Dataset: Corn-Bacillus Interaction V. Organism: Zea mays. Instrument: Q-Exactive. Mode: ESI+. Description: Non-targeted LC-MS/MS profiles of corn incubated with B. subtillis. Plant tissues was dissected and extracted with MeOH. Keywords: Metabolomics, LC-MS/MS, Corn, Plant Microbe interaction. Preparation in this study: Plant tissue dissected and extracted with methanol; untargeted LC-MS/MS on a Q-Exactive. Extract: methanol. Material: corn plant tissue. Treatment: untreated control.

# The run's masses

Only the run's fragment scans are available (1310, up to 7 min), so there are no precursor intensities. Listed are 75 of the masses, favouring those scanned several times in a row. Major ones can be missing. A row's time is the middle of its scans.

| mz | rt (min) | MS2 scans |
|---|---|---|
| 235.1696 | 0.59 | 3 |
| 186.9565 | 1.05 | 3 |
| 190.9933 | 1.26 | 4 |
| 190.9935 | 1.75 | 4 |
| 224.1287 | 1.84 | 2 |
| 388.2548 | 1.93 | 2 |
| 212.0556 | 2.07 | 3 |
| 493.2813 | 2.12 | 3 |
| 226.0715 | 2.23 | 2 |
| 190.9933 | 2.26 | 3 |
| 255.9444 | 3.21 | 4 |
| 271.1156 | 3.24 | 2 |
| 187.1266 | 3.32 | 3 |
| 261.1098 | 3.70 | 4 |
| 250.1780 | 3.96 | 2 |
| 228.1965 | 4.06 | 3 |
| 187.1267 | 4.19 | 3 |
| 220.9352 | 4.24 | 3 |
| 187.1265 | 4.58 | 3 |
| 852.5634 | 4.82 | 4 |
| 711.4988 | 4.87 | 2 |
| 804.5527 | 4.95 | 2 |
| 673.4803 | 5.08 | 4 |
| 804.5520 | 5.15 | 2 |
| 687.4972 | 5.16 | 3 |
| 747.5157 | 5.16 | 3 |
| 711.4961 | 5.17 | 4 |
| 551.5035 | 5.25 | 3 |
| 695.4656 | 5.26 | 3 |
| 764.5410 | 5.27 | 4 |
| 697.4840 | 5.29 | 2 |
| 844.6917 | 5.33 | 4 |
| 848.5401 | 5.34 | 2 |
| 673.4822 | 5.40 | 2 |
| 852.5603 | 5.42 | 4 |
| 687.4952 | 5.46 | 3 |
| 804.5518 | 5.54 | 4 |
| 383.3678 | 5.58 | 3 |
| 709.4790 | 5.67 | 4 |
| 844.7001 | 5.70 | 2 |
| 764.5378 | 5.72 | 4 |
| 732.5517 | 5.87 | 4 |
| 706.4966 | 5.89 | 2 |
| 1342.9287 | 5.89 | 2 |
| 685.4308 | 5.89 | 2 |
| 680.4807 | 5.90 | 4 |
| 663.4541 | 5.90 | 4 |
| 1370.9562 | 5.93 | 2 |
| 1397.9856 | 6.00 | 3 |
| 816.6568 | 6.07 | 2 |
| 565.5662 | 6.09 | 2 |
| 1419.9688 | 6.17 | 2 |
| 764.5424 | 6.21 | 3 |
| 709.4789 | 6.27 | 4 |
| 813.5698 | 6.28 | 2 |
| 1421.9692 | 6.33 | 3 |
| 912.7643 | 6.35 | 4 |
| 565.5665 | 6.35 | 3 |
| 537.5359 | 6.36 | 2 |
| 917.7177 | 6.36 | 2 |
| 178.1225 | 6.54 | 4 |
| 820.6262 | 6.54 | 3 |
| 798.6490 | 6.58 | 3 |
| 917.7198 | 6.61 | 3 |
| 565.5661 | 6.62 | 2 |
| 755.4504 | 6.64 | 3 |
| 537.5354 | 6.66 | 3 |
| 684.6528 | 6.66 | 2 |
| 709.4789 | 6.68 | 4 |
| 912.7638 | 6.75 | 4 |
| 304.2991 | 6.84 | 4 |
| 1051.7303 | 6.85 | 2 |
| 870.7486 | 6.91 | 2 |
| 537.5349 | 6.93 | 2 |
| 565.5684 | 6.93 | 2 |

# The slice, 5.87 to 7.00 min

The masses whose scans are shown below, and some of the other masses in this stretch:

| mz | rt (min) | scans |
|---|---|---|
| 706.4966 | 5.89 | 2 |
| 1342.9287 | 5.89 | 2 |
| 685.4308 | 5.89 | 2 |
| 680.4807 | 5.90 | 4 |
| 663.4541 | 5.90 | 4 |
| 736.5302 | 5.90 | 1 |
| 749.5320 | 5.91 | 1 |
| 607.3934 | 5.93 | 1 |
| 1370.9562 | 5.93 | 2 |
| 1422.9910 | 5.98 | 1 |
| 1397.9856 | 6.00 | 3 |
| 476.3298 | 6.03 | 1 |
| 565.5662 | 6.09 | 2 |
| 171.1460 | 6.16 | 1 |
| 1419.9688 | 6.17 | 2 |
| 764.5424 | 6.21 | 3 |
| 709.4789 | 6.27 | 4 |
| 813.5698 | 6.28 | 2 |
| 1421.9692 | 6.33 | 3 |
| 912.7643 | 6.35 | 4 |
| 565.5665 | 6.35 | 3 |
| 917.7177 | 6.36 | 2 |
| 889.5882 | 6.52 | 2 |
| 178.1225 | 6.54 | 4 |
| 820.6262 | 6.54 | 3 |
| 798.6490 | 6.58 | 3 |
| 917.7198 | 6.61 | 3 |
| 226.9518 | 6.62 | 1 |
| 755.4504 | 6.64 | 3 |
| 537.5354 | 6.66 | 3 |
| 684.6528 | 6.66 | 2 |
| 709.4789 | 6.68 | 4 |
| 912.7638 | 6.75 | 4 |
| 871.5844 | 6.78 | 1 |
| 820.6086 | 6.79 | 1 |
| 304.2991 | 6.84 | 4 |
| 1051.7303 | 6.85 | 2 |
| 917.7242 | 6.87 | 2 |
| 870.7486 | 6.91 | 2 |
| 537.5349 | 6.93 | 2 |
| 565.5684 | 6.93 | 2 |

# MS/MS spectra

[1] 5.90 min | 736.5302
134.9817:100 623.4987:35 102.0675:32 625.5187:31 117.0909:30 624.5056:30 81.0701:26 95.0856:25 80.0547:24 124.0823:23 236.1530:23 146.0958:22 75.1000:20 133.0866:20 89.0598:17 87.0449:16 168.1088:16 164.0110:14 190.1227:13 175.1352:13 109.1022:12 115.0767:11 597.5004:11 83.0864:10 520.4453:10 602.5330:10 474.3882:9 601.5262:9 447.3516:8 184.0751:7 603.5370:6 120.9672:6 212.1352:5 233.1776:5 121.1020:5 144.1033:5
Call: Small ions: 146.0958 C10H12N+, 133.0866 C6H13O3+, 95.0856 C7H11+, 89.0598 C4H9O2+, 87.0449 C4H7O2+, 83.0864 C6H11+, 81.0701 C6H9+.

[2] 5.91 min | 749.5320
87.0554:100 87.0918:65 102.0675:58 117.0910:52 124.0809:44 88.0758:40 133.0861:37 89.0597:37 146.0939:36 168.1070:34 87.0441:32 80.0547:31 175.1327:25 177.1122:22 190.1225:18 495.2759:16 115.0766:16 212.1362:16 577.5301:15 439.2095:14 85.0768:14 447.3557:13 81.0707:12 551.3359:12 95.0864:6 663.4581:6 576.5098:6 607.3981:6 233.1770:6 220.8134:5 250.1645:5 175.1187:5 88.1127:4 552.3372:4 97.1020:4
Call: Small ions: 133.0861 C6H13O3+, 95.0864 C7H11+, 89.0597 C4H9O2+, 88.0758 C4H10NO+, 87.0918 C4H11N2+, 87.0554 C3H7N2O+, 87.0441 C4H7O2+, 85.0768 C4H9N2+, 81.0707 C6H9+.

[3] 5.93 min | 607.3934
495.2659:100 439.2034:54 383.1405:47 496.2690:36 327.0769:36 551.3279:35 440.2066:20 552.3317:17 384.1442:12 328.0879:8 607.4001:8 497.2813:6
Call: C38H56O4P+; most likely C38H55O4P as [M+H]+. No structure assigned. (p = 0.84).
Candidates for C38H55O4P [M+H]+, with the chance of each: CC(C)(C)c1ccc(OP(=O)(Oc2ccc(C(C)(C)C)cc2C(C)(C)C)Oc2ccc(C(C)(C)C)cc2C(C)(C)C)cc1 (in silico) (0.20); not listed (0.80)
Peak formulas, by exact mass: 551.3279 C34H48O4P+; 497.2813 C30H42O4P+; 495.2659 C30H40O4P+; 439.2034 C26H32O4P+; 383.1405 C22H24O4P+; 327.0769 C18H16O4P+

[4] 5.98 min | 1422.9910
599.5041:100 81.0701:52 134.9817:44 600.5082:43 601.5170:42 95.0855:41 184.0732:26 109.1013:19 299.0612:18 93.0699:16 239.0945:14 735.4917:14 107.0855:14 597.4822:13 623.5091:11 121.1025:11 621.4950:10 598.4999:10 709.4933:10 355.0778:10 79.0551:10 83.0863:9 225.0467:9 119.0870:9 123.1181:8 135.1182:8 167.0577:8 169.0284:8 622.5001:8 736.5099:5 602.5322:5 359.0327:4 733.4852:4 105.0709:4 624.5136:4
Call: Small ions: 109.1013 C8H13+, 107.0855 C8H11+, 95.0855 C7H11+, 93.0699 C7H9+, 83.0863 C6H11+, 81.0701 C6H9+, 79.0551 C6H7+.

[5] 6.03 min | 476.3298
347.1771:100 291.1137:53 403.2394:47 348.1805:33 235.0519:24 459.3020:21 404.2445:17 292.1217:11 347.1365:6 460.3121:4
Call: [M+NH4]+ of C28H43O3P; best candidate, uncertain: bis(2,4-ditert-butylphenyl) hydrogen phosphite, CC(C)(C)c1ccc(OP(O)Oc2ccc(C(C)(C)C)cc2C(C)(C)C)c(C(C)(C)C)c1. (p = 0.58).
Candidates for C28H43O3P [M+NH4]+, with the chance of each: bis(2,4-ditert-butylphenyl) hydrogen phosphite, CC(C)(C)c1ccc(OP(O)Oc2ccc(C(C)(C)C)cc2C(C)(C)C)c(C(C)(C)C)c1 (0.58); not listed (0.42)
Peak formulas, by exact mass: 459.3020 C28H44O3P+; 403.2394 C24H36O3P+; 347.1771 C20H28O3P+; 292.1217 C16H21O3P+•; 291.1137 C16H20O3P+; 235.0519 C12H12O3P+

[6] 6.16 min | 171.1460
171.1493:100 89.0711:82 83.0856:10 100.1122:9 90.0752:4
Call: No confident match or formula.

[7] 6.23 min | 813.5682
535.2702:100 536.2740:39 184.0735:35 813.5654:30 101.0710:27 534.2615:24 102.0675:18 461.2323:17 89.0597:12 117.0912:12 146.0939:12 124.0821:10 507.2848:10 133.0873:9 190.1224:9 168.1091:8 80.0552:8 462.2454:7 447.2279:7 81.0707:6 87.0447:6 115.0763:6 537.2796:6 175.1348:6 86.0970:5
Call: Small ions: 117.0912 C6H13O2+, 115.0763 C6H11O2+, 101.0710 C4H9N2O+, 89.0597 C4H9O2+, 87.0447 C4H7O2+, 86.0970 C5H12N+, 81.0707 C6H9+.

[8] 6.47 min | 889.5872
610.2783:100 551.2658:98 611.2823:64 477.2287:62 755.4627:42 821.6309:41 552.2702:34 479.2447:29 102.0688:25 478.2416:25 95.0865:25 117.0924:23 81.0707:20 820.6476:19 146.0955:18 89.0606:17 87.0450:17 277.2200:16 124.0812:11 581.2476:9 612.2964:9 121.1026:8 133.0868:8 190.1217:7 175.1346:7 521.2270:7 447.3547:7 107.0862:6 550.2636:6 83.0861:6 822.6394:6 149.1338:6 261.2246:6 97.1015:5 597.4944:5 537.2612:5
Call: Small ions: 133.0868 C6H13O3+, 107.0862 C8H11+, 97.1015 C7H13+, 89.0606 C4H9O2+, 83.0861 C6H11+, 81.0707 C6H9+.

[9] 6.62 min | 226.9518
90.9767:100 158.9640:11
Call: Reads as salt cluster ion. (p = 0.97)

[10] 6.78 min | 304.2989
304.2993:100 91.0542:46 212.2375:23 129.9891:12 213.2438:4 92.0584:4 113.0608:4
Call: Likely Benzododecinium, CCCCCCCCCCCC[N+](C)(C)Cc1ccccc1 or a close isomer (C21H38N, [M]+). A better scan would help confirm this. (p = 0.76).
Peak formulas, by exact mass: 304.2993 precursor; 212.2375 C14H30N+; 91.0542 C7H7+

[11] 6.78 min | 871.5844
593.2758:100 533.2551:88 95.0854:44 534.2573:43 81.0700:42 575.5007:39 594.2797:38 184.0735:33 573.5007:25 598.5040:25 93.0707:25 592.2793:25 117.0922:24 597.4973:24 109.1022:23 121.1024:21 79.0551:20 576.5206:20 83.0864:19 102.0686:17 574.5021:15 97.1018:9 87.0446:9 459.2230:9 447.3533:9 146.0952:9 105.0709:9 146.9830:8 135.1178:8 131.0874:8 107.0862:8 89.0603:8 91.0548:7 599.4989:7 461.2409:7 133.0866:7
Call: Small ions: 135.1178 C10H15+, 133.0866 C6H13O3+, 107.0862 C8H11+, 97.1018 C7H13+, 95.0854 C7H11+, 93.0707 C7H9+, 91.0548 C7H7+, 89.0603 C4H9O2+, 87.0446 C4H7O2+, 83.0864 C6H11+, 81.0700 C6H9+, 79.0551 C6H7+.

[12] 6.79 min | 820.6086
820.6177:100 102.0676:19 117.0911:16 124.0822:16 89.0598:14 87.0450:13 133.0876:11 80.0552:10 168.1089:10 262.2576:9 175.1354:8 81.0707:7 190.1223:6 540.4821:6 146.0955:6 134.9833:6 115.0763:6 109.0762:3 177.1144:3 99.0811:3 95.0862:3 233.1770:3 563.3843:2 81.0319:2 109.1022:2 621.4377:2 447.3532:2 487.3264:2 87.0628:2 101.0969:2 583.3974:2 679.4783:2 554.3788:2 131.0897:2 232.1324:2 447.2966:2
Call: Small ions: 117.0911 C6H13O2+, 115.0763 C6H11O2+, 109.0762 C6H9N2+, 101.0969 C6H13O+, 99.0811 C6H11O+, 95.0862 C7H11+, 89.0598 C4H9O2+, 81.0707 C6H9+.

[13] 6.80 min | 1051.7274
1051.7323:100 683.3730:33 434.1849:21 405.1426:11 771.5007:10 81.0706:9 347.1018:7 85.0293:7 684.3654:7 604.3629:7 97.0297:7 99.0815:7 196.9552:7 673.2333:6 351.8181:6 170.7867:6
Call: Small ions: 85.0293 C4H5O2+, 81.0706 C6H9+.

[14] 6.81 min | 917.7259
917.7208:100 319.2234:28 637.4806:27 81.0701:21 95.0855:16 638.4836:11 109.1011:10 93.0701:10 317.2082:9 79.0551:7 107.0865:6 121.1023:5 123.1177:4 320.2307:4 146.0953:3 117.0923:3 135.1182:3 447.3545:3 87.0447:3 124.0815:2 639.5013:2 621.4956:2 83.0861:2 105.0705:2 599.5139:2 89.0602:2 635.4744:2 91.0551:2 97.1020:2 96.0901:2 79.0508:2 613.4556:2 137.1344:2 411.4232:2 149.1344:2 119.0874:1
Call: Best ion formula, uncertain: C57H98NaO7+.
Peak formulas, by exact mass: 917.7208 precursor; 639.5013 C41H67O5+; 599.5139 C41H68NaO+; 319.2234 C18H32NaO3+; 317.2082 C18H30NaO3+; 123.1177 C9H15+; 109.1011 C8H13+; 107.0865 C8H11+; 105.0705 C8H9+; 97.1020 C7H13+; 95.0855 C7H11+; 93.0701 C7H9+; 91.0551 C7H7+; 87.0447 C4H7O2+; 83.0861 C6H11+; 81.0701 C6H9+; 79.0551 C6H7+

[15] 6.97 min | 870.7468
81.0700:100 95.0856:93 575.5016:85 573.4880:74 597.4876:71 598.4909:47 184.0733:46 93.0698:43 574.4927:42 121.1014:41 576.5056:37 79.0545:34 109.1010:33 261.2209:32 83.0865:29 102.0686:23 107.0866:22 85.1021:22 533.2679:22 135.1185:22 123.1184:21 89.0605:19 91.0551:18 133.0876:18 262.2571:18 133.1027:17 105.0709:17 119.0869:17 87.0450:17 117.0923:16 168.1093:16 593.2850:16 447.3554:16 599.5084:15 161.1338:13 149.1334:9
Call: Small ions: 149.1334 C11H17+, 121.1014 C9H13+, 109.1010 C8H13+, 95.0856 C7H11+, 93.0698 C7H9+, 91.0551 C7H7+, 89.0605 C4H9O2+, 81.0700 C6H9+, 79.0545 C6H7+.

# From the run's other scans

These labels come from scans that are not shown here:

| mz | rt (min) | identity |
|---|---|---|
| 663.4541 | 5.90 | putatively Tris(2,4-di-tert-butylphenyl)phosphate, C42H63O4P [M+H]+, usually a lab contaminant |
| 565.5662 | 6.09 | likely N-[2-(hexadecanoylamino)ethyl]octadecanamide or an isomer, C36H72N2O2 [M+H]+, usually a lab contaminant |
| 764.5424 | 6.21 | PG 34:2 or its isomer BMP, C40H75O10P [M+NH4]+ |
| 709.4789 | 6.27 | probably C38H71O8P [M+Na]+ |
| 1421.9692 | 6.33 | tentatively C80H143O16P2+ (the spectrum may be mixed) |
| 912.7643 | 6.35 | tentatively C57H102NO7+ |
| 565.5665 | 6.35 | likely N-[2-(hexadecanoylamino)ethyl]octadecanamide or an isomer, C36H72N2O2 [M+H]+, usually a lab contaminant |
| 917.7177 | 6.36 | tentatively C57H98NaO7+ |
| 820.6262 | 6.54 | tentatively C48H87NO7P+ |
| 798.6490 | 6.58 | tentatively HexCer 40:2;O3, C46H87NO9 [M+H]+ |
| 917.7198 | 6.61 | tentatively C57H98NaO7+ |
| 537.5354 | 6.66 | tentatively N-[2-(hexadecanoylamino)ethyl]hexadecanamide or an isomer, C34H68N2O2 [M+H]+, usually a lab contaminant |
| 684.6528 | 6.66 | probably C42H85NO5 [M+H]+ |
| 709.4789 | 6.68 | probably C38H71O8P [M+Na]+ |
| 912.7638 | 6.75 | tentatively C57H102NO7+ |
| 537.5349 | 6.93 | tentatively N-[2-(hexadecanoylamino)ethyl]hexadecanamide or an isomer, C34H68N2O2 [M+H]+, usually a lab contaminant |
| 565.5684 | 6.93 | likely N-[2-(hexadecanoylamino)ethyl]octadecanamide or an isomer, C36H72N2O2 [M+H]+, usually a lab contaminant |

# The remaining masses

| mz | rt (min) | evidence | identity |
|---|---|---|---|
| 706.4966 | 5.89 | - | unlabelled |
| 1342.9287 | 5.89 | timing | probably [2M+NH4]+ of the molecule that gives 663.4541 (putatively Tris(2,4-di-tert-butylphenyl)phosphate), usually a lab contaminant |
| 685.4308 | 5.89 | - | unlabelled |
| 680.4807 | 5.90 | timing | probably [M+NH4]+ of the molecule that gives 663.4541 (putatively Tris(2,4-di-tert-butylphenyl)phosphate), usually a lab contaminant |
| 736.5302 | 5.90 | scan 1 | unlabelled |
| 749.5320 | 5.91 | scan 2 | unlabelled |
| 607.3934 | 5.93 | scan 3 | probably C38H55O4P [M+H]+ |
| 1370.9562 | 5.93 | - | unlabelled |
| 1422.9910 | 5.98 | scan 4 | unlabelled |
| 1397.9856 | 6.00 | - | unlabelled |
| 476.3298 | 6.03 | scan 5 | tentatively bis(2,4-ditert-butylphenyl) hydrogen phosphite, C28H43O3P [M+NH4]+, usually a lab contaminant |
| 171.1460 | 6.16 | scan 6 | unlabelled |
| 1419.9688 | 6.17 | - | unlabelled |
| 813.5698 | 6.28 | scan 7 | unlabelled |
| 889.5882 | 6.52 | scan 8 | unlabelled |
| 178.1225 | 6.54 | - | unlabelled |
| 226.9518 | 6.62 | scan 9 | probably a salt cluster ion |
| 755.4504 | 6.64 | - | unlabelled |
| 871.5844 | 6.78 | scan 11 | unlabelled |
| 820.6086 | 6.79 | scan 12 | unlabelled |
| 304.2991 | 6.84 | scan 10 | likely Benzododecinium or an isomer, C21H38N [M]+, usually a lab contaminant |
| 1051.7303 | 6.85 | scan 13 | unlabelled |
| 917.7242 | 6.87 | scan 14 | tentatively C57H98NaO7+ |
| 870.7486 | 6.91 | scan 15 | unlabelled |

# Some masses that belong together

- At 5.90 min, 3 masses probably come from one molecule, putatively Tris(2,4-di-tert-butylphenyl)phosphate (C42H63O4P), usually a lab contaminant: 663.4541 [M+H]+, 680.4807 [M+NH4]+ and 1342.9287 [2M+NH4]+.